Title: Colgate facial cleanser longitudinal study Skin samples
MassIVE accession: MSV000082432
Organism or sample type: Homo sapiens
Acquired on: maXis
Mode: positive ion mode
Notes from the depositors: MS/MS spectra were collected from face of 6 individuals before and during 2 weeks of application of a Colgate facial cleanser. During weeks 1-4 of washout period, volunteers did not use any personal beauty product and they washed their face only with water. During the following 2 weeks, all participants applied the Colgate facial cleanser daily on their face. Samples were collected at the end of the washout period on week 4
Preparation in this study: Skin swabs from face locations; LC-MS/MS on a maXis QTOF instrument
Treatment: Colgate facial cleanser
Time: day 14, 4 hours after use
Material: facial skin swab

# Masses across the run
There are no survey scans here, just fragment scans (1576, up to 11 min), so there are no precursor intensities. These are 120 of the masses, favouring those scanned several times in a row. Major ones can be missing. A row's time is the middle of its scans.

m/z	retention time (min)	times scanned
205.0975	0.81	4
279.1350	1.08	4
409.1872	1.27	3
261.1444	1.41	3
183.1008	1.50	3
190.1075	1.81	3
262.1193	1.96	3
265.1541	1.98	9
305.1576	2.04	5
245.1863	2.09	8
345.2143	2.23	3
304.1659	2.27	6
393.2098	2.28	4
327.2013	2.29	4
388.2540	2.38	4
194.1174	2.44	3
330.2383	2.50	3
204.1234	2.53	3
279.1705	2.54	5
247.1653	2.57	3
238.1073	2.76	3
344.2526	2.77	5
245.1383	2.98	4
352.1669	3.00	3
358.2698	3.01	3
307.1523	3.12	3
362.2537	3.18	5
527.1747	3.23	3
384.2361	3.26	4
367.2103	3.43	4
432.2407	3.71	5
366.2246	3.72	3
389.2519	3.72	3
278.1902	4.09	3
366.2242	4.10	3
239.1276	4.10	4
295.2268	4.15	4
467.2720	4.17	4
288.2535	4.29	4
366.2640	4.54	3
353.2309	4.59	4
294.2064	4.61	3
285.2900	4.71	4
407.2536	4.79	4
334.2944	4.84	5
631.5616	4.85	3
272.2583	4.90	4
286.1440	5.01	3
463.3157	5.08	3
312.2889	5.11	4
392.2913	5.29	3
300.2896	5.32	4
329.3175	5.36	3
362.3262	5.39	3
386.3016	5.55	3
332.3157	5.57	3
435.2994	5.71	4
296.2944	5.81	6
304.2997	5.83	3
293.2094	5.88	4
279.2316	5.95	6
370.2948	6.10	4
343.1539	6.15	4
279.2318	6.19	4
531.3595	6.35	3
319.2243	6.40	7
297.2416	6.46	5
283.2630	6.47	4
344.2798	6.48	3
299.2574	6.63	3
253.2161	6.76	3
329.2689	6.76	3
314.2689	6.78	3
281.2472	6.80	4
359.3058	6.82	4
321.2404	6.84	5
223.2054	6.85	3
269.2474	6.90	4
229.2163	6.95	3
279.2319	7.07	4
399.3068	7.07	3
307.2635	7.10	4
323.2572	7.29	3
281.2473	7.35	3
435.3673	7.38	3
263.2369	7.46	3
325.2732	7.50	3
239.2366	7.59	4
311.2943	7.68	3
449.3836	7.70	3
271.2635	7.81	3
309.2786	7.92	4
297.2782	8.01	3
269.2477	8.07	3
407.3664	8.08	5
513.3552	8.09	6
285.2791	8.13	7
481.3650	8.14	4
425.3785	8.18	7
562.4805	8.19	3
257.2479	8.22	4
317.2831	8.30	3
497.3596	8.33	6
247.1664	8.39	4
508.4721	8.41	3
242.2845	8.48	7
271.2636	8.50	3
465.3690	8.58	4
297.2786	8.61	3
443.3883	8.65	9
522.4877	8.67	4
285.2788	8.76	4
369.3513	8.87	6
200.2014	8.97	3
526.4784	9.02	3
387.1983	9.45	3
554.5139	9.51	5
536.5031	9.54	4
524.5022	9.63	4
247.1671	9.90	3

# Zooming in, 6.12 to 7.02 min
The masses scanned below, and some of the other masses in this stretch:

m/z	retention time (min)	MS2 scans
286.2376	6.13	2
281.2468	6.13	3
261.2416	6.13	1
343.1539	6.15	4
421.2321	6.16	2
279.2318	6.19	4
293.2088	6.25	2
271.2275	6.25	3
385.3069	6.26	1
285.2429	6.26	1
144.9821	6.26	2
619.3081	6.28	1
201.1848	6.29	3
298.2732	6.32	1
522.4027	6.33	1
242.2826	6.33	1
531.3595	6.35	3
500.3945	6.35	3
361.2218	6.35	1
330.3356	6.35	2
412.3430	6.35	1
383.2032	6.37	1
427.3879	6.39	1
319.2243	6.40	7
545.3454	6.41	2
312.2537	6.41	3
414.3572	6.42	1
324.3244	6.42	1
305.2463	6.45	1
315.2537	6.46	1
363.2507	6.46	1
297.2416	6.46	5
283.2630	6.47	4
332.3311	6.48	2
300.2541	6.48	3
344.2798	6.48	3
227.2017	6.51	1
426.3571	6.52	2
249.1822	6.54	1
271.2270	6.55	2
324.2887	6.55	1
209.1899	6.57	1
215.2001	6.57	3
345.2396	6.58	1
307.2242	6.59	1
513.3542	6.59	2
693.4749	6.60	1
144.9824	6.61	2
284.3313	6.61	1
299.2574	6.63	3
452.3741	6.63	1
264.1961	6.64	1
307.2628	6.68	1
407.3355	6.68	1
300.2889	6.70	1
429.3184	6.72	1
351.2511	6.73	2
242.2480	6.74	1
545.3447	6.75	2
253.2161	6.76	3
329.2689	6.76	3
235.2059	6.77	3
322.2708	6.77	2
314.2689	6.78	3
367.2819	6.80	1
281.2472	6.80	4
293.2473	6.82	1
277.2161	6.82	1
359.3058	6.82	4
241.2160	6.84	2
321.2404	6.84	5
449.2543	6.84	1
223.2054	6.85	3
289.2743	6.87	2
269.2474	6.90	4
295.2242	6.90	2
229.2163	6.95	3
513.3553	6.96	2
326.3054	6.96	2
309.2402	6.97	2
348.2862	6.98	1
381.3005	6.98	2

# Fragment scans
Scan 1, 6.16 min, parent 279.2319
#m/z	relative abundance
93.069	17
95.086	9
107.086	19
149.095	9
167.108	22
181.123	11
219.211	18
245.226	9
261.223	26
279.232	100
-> A weak lead: FA 18:3, C18H30O2, [M+H]+. Confidence 0.53.
Peaks:
93.069 C7H9+
95.086 C7H11+
107.086 C8H11+
149.095 C10H13O+
181.123 C11H17O2+ loss of C7H14
219.211 C16H27+ loss of C2H4O2
261.223 C18H29O+ loss of H2O
279.232 precursor

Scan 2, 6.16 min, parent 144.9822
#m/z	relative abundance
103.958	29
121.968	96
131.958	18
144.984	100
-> Probably not a sample metabolite as such: iron adduct ion, FeC3H7NO2+. Confidence 0.95.

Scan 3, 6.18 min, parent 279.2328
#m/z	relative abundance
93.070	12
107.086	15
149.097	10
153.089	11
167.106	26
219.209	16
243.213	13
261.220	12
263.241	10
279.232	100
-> Composition C18H31O2+; not identified further.

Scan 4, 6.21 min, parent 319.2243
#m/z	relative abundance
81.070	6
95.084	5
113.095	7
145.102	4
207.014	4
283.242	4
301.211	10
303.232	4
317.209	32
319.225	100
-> Best ion formula, uncertain: C20H31O3+. A better scan would help confirm this.

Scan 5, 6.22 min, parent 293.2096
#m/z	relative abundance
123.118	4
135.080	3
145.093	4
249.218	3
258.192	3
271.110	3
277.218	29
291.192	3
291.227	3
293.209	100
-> Composition C16H30NaO3+; not identified further. This ion alone may not settle the call.

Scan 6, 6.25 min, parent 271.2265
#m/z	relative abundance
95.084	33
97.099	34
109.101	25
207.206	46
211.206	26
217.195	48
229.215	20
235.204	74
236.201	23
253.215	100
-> C16H31O3+; most likely C16H30O3 as [M+H]+. No structure assigned. Confidence 0.83.
Peaks:
109.101 C8H13+
211.206 C14H27O+ loss of C2H4O2
217.195 C16H25+ loss of 3 H2O
229.215 C14H29O2+ loss of C2H2O
235.204 C16H27O+ loss of 2 H2O
253.215 C16H29O2+ loss of H2O

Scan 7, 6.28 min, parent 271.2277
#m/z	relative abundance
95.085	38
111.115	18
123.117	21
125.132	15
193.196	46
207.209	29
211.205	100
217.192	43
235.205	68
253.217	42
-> C16H31O3+; most likely C16H30O3 as [M+H]+. No structure assigned. Confidence 0.83.
Peaks:
95.085 C7H11+
123.117 C9H15+
125.132 C9H17+
193.196 C14H25+ loss of C2H6O3
211.205 C14H27O+ loss of C2H4O2
235.205 C16H27O+ loss of 2 H2O
253.217 C16H29O2+ loss of H2O
Candidates for C16H30O3 [M+H]+, with the chance of each:
2-(5-decyloxolan-2-yl)acetic acid, CCCCCCCCCCC1CCC(CC(=O)O)O1 8%
4-hydroxy-6-undecyltetrahydro-2h-pyran-2-one, CCCCCCCCCCCC1CC(O)CC(=O)O1 4%
none of these 88%

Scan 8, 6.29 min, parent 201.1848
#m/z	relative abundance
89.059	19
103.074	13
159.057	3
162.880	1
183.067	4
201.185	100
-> C12H25O2+; most likely C12H24O2 as [M+H]+. No structure assigned. Confidence 0.87.
Peaks:
103.074 C5H11O2+ loss of C7H14
201.185 precursor

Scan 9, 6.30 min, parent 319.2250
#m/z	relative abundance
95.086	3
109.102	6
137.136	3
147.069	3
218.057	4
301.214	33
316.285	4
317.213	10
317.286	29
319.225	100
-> Best ion formula, uncertain: C20H31O3+.

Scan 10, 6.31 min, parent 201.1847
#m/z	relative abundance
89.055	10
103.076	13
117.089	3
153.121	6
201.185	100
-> Composition C12H25O2+; not identified further. A better scan would help confirm this.

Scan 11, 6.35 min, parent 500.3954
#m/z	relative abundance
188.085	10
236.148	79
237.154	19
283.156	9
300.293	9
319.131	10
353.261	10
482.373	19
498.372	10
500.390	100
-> Best ion formula, uncertain: C28H54NO6+.

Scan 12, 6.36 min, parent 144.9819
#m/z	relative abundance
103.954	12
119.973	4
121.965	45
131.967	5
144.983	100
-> Best ion formula, uncertain: C5H2N2NaS+. A better scan would help confirm this.

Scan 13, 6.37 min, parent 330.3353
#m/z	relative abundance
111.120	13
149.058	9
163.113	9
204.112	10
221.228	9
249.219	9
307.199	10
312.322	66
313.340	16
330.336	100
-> Best ion formula, uncertain: C20H44NO2+.

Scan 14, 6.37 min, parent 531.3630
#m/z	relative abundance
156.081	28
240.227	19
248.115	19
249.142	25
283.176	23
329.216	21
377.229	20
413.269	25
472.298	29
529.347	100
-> Small ions: 156.081 C11H10N+.

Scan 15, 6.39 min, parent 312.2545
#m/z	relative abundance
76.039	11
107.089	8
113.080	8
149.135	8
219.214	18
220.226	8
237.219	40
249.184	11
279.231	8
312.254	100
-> Best ion formula, uncertain: C18H34NO3+.

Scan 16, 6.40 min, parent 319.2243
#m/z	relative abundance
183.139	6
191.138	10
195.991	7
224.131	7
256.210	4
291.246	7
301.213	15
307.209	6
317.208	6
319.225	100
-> Best ion formula, uncertain: C20H31O3+. A better scan would help confirm this.

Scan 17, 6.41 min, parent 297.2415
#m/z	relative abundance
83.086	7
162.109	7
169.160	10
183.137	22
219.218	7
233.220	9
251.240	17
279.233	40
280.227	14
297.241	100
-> Composition C18H33O3+; not identified further.

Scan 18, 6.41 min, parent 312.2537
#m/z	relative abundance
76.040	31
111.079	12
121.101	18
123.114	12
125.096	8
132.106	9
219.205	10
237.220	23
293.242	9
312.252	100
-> Composition C18H34NO3+; not identified further.

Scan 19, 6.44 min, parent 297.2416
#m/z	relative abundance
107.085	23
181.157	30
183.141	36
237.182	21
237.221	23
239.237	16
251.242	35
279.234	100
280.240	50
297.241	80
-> Composition C18H33O3+; not identified further.

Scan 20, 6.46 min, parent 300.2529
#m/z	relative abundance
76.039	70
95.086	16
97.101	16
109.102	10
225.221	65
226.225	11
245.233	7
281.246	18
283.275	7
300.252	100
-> Likely Gly-C15:0, CCCCCCCCCCCCCCC(=O)NCC(=O)O or a close isomer (C17H33NO3, [M+H]+). Confidence 0.75. Likely class: Carboxylic acids and derivatives.
Peaks:
76.039 C2H6NO2+
95.086 C7H11+
97.101 C7H13+
109.102 C8H13+
225.221 C15H29O+ loss of C2H5NO2
300.252 precursor
Candidates for C17H33NO3 [M+H]+, with the chance of each:
Gly-C15:0, CCCCCCCCCCCCCCC(=O)NCC(=O)O 43%
none of these 57%

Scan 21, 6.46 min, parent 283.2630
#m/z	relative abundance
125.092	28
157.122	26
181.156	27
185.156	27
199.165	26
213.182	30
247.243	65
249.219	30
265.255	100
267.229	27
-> Mass differences fit 2 H2O to 247.243.

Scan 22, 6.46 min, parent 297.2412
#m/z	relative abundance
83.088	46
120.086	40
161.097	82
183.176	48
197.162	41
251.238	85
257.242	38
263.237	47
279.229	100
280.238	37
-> Mass differences fit CH2O2 to 251.238.

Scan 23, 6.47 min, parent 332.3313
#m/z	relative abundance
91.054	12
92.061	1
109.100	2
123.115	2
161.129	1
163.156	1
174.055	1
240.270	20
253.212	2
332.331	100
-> [M]+ of C23H42N; a weak lead is Benzyl-dimethyl-tetradecylammonium, CCCCCCCCCCCCCC[N+](C)(C)Cc1ccccc1 or something close to it. Confidence 0.61. Likely class: Benzene and substituted derivatives.
Peaks:
91.054 C7H7+
109.100 C8H13+
240.270 C16H34N+ loss of C7H8
332.331 precursor

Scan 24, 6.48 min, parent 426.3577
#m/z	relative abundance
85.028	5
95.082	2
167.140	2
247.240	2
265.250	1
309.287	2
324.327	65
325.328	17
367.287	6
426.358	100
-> Best ion formula, uncertain: C25H48NO4+. A better scan would help confirm this. Confidence 0.79.
Peaks:
85.028 C4H5O2+
324.327 C21H42NO+
367.287 C22H39O4+ loss of C3H9N
426.358 precursor

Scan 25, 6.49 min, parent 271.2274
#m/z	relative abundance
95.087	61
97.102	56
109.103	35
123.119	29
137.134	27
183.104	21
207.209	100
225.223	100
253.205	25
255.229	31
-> Composition C16H31O3+; not identified further. A better scan would help confirm this. Some main peaks are unassigned, so the spectrum may be mixed.

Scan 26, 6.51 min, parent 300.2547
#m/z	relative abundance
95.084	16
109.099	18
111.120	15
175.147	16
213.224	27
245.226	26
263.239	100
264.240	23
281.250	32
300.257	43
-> Best ion formula, uncertain: C17H34NO3+. A better scan would help confirm this. Some main peaks are unassigned, so the spectrum may be mixed.

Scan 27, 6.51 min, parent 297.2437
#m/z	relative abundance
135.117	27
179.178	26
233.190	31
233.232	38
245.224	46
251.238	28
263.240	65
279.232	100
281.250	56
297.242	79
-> Best ion formula, uncertain: C18H33O3+.

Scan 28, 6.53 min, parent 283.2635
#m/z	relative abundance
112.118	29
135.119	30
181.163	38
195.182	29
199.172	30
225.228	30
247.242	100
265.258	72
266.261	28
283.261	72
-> Composition C18H35O2+; not identified further. Some main peaks are unassigned, so the spectrum may be mixed.

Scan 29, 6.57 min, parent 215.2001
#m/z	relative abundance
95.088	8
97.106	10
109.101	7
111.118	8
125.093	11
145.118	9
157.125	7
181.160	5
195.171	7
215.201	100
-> Best ion formula, uncertain: C13H27O2+.

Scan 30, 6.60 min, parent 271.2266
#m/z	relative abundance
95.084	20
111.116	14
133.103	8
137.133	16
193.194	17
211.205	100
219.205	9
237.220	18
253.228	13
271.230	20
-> C16H31O3+; most likely C16H30O3 as [M+H]+. No structure assigned. Confidence 0.82.
Peaks:
111.116 C8H15+
137.133 C10H17+
193.194 C14H25+ loss of C2H6O3
211.205 C14H27O+ loss of C2H4O2
271.230 precursor

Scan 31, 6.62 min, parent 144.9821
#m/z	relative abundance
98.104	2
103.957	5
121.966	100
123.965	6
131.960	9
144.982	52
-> Likely inorganic or metal-containing ion. Confidence 0.80.

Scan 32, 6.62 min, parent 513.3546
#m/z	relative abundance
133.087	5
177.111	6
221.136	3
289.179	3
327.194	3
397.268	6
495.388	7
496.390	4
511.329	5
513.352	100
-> No annotation.

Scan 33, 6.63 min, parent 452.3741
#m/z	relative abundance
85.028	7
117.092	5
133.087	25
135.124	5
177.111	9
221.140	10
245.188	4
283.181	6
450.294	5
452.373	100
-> Small ions: 117.092 C6H13O2+.

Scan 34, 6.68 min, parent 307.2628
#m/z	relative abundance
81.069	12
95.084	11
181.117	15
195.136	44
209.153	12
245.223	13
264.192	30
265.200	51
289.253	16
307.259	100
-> Mass differences fit H2O to 289.253.

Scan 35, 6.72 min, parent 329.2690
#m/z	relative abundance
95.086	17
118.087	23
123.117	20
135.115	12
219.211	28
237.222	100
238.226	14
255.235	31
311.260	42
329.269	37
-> A weak lead: MG 16:1, C19H36O4, [M+H]+. Confidence 0.58.
Peaks:
95.086 C7H11+
123.117 C9H15+
219.211 C16H27+
237.222 C16H29O+ loss of C3H8O3
311.260 C19H35O3+ loss of H2O
329.269 precursor

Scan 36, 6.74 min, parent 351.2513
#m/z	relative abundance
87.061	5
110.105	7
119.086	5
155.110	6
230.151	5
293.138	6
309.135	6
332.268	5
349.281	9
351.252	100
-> Elutes with scan 35, and together they fit one molecule, C19H36O4, as [M+H]+ there and [M+Na]+ here. That would make the ion C19H36NaO4+.

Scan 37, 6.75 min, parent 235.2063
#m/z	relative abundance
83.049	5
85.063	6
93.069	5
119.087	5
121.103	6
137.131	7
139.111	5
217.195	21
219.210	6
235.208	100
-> Best ion formula, uncertain: C16H27O+.

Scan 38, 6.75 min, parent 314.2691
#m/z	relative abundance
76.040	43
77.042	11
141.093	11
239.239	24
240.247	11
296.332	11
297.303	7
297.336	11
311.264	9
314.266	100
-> [M+H]+ of C18H35NO3; a weak lead is N-palmitoylglycine, CCCCCCCCCCCCCCCC(=O)NCC(=O)O or something close to it.

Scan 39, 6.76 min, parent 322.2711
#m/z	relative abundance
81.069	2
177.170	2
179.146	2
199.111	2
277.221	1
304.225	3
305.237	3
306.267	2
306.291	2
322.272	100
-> Best ion formula, uncertain: C20H36NO2+. A better scan would help confirm this.

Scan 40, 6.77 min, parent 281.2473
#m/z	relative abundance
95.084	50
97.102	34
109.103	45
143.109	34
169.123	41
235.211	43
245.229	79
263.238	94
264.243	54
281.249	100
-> Composition C18H33O2+; not identified further.

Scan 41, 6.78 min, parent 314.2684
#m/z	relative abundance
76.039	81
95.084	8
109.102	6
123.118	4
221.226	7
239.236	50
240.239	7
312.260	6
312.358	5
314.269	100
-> [M+H]+ of C18H35NO3: N-palmitoylglycine, CCCCCCCCCCCCCCCC(=O)NCC(=O)O, or an isomer much like it. Confidence 0.97. Likely class: Carboxylic acids and derivatives.
Peaks:
76.039 C2H6NO2+
109.102 C8H13+
123.118 C9H15+
221.226 C16H29+ loss of C2H7NO3
239.236 C16H31O+ loss of C2H5NO2
314.269 precursor

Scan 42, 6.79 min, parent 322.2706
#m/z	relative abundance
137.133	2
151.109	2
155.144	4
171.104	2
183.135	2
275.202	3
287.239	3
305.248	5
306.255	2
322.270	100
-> Composition C18H37NNaO2+; not identified further. This ion alone may not settle the call. Confidence 0.97.
Peaks:
137.133 C10H17+
151.109 C8H16NaO+
155.144 C10H19O+
183.135 C9H20NaO2+
305.248 C18H34NaO2+ loss of NH3
322.270 precursor

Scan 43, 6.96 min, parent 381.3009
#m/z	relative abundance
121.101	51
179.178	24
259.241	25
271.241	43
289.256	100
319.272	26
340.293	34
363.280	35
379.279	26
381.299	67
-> Composition C23H41O4+; not identified further. A better scan would help confirm this. Some main peaks are unassigned, so the spectrum may be mixed.

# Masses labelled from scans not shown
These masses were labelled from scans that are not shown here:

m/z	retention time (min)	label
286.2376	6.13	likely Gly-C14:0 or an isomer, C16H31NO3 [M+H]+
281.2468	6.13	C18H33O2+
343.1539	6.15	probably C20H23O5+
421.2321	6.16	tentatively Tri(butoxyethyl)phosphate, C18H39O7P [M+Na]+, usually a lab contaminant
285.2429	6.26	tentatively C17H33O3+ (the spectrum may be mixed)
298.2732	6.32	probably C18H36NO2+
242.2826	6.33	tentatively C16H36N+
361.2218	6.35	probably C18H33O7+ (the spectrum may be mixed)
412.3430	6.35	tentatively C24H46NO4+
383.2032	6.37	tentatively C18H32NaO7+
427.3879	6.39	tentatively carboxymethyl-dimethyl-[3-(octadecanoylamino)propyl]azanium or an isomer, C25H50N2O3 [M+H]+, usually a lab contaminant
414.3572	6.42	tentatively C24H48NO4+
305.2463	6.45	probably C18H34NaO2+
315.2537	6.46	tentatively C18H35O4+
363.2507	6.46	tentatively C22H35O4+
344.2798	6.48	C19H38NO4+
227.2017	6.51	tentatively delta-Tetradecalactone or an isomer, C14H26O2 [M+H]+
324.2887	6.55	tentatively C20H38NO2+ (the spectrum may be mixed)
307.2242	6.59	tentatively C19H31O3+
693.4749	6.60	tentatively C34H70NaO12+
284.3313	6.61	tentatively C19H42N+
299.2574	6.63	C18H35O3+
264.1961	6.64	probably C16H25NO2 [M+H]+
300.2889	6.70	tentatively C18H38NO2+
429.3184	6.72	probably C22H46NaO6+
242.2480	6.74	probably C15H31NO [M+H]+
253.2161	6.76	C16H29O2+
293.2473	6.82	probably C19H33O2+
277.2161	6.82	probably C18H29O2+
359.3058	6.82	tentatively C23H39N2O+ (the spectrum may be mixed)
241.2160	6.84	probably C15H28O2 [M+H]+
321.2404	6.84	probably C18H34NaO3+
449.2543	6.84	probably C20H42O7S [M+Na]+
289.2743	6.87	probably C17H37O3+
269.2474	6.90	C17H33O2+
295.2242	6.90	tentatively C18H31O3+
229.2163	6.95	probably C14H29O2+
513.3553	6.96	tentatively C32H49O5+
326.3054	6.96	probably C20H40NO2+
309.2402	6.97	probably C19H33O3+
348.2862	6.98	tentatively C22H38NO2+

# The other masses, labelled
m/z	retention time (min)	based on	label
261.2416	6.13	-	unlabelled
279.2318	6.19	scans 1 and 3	tentatively FA 18:3, C18H30O2 [M+H]+
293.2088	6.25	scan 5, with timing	probably [M+Na]+ of the molecule that gives 271.2275 (C16H30O3)
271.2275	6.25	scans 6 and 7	probably C16H30O3 [M+H]+
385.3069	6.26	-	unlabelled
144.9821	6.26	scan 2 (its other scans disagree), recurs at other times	probably an iron adduct ion (perhaps background, or a peak's tail)
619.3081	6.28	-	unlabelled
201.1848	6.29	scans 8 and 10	probably C12H24O2 [M+H]+
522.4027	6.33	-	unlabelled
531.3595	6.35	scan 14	unlabelled
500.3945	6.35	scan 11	tentatively C28H54NO6+
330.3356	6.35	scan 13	tentatively C20H44NO2+
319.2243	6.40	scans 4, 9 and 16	tentatively C20H31O3+
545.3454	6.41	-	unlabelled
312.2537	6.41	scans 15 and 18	tentatively C18H34NO3+
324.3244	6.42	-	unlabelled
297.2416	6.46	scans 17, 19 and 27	probably C18H33O3+
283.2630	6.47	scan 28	probably C18H35O2+ (the spectrum may be mixed)
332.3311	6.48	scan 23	tentatively Benzyl-dimethyl-tetradecylammonium or an isomer, C23H42N [M]+, usually a lab contaminant
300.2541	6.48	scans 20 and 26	likely Gly-C15:0 or an isomer, C17H33NO3 [M+H]+
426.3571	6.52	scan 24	tentatively C25H48NO4+
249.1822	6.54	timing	probably [M+Na]+ of the molecule that gives 227.2017 (tentatively delta-Tetradecalactone or an isomer)
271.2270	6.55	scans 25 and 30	probably C16H30O3 [M+H]+
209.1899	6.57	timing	probably [M+H-H2O]+ of the molecule that gives 227.2017 (tentatively delta-Tetradecalactone or an isomer)
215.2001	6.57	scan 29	tentatively C13H27O2+
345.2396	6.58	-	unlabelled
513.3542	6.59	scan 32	unlabelled
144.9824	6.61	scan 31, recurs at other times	probably an inorganic or metal-containing ion (perhaps background, or a peak's tail)
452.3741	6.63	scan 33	unlabelled
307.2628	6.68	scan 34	unlabelled
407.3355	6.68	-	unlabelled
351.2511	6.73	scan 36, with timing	probably [M+Na]+ of the molecule that gives 329.2689 (tentatively MG 16:1)
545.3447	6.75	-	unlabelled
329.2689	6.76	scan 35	tentatively MG 16:1, C19H36O4 [M+H]+
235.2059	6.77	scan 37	tentatively C16H27O+
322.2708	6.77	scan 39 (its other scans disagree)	tentatively C20H36NO2+
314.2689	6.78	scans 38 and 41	N-palmitoylglycine or an isomer, C18H35NO3 [M+H]+
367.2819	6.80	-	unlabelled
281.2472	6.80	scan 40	probably C18H33O2+
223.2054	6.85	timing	probably [M+H-H2O]+ of the molecule that gives 241.2160 (C15H28O2)
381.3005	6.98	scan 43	probably C23H41O4+ (the spectrum may be mixed)

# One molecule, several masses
- At 6.25 min, 2 masses probably come from one molecule, C16H30O3: 271.2275 [M+H]+ and 293.2088 [M+Na]+.
- At 6.51 min, 3 masses probably come from one molecule, tentatively delta-Tetradecalactone or an isomer (C14H26O2): 227.2017 [M+H]+, 249.1822 [M+Na]+ and 209.1899 [M+H-H2O]+.
- At 6.76 min, 2 masses probably come from one molecule, tentatively MG 16:1 (C19H36O4): 329.2689 [M+H]+ and 351.2511 [M+Na]+.
- At 6.84 min, 2 masses probably come from one molecule, C15H28O2: 241.2160 [M+H]+ and 223.2054 [M+H-H2O]+.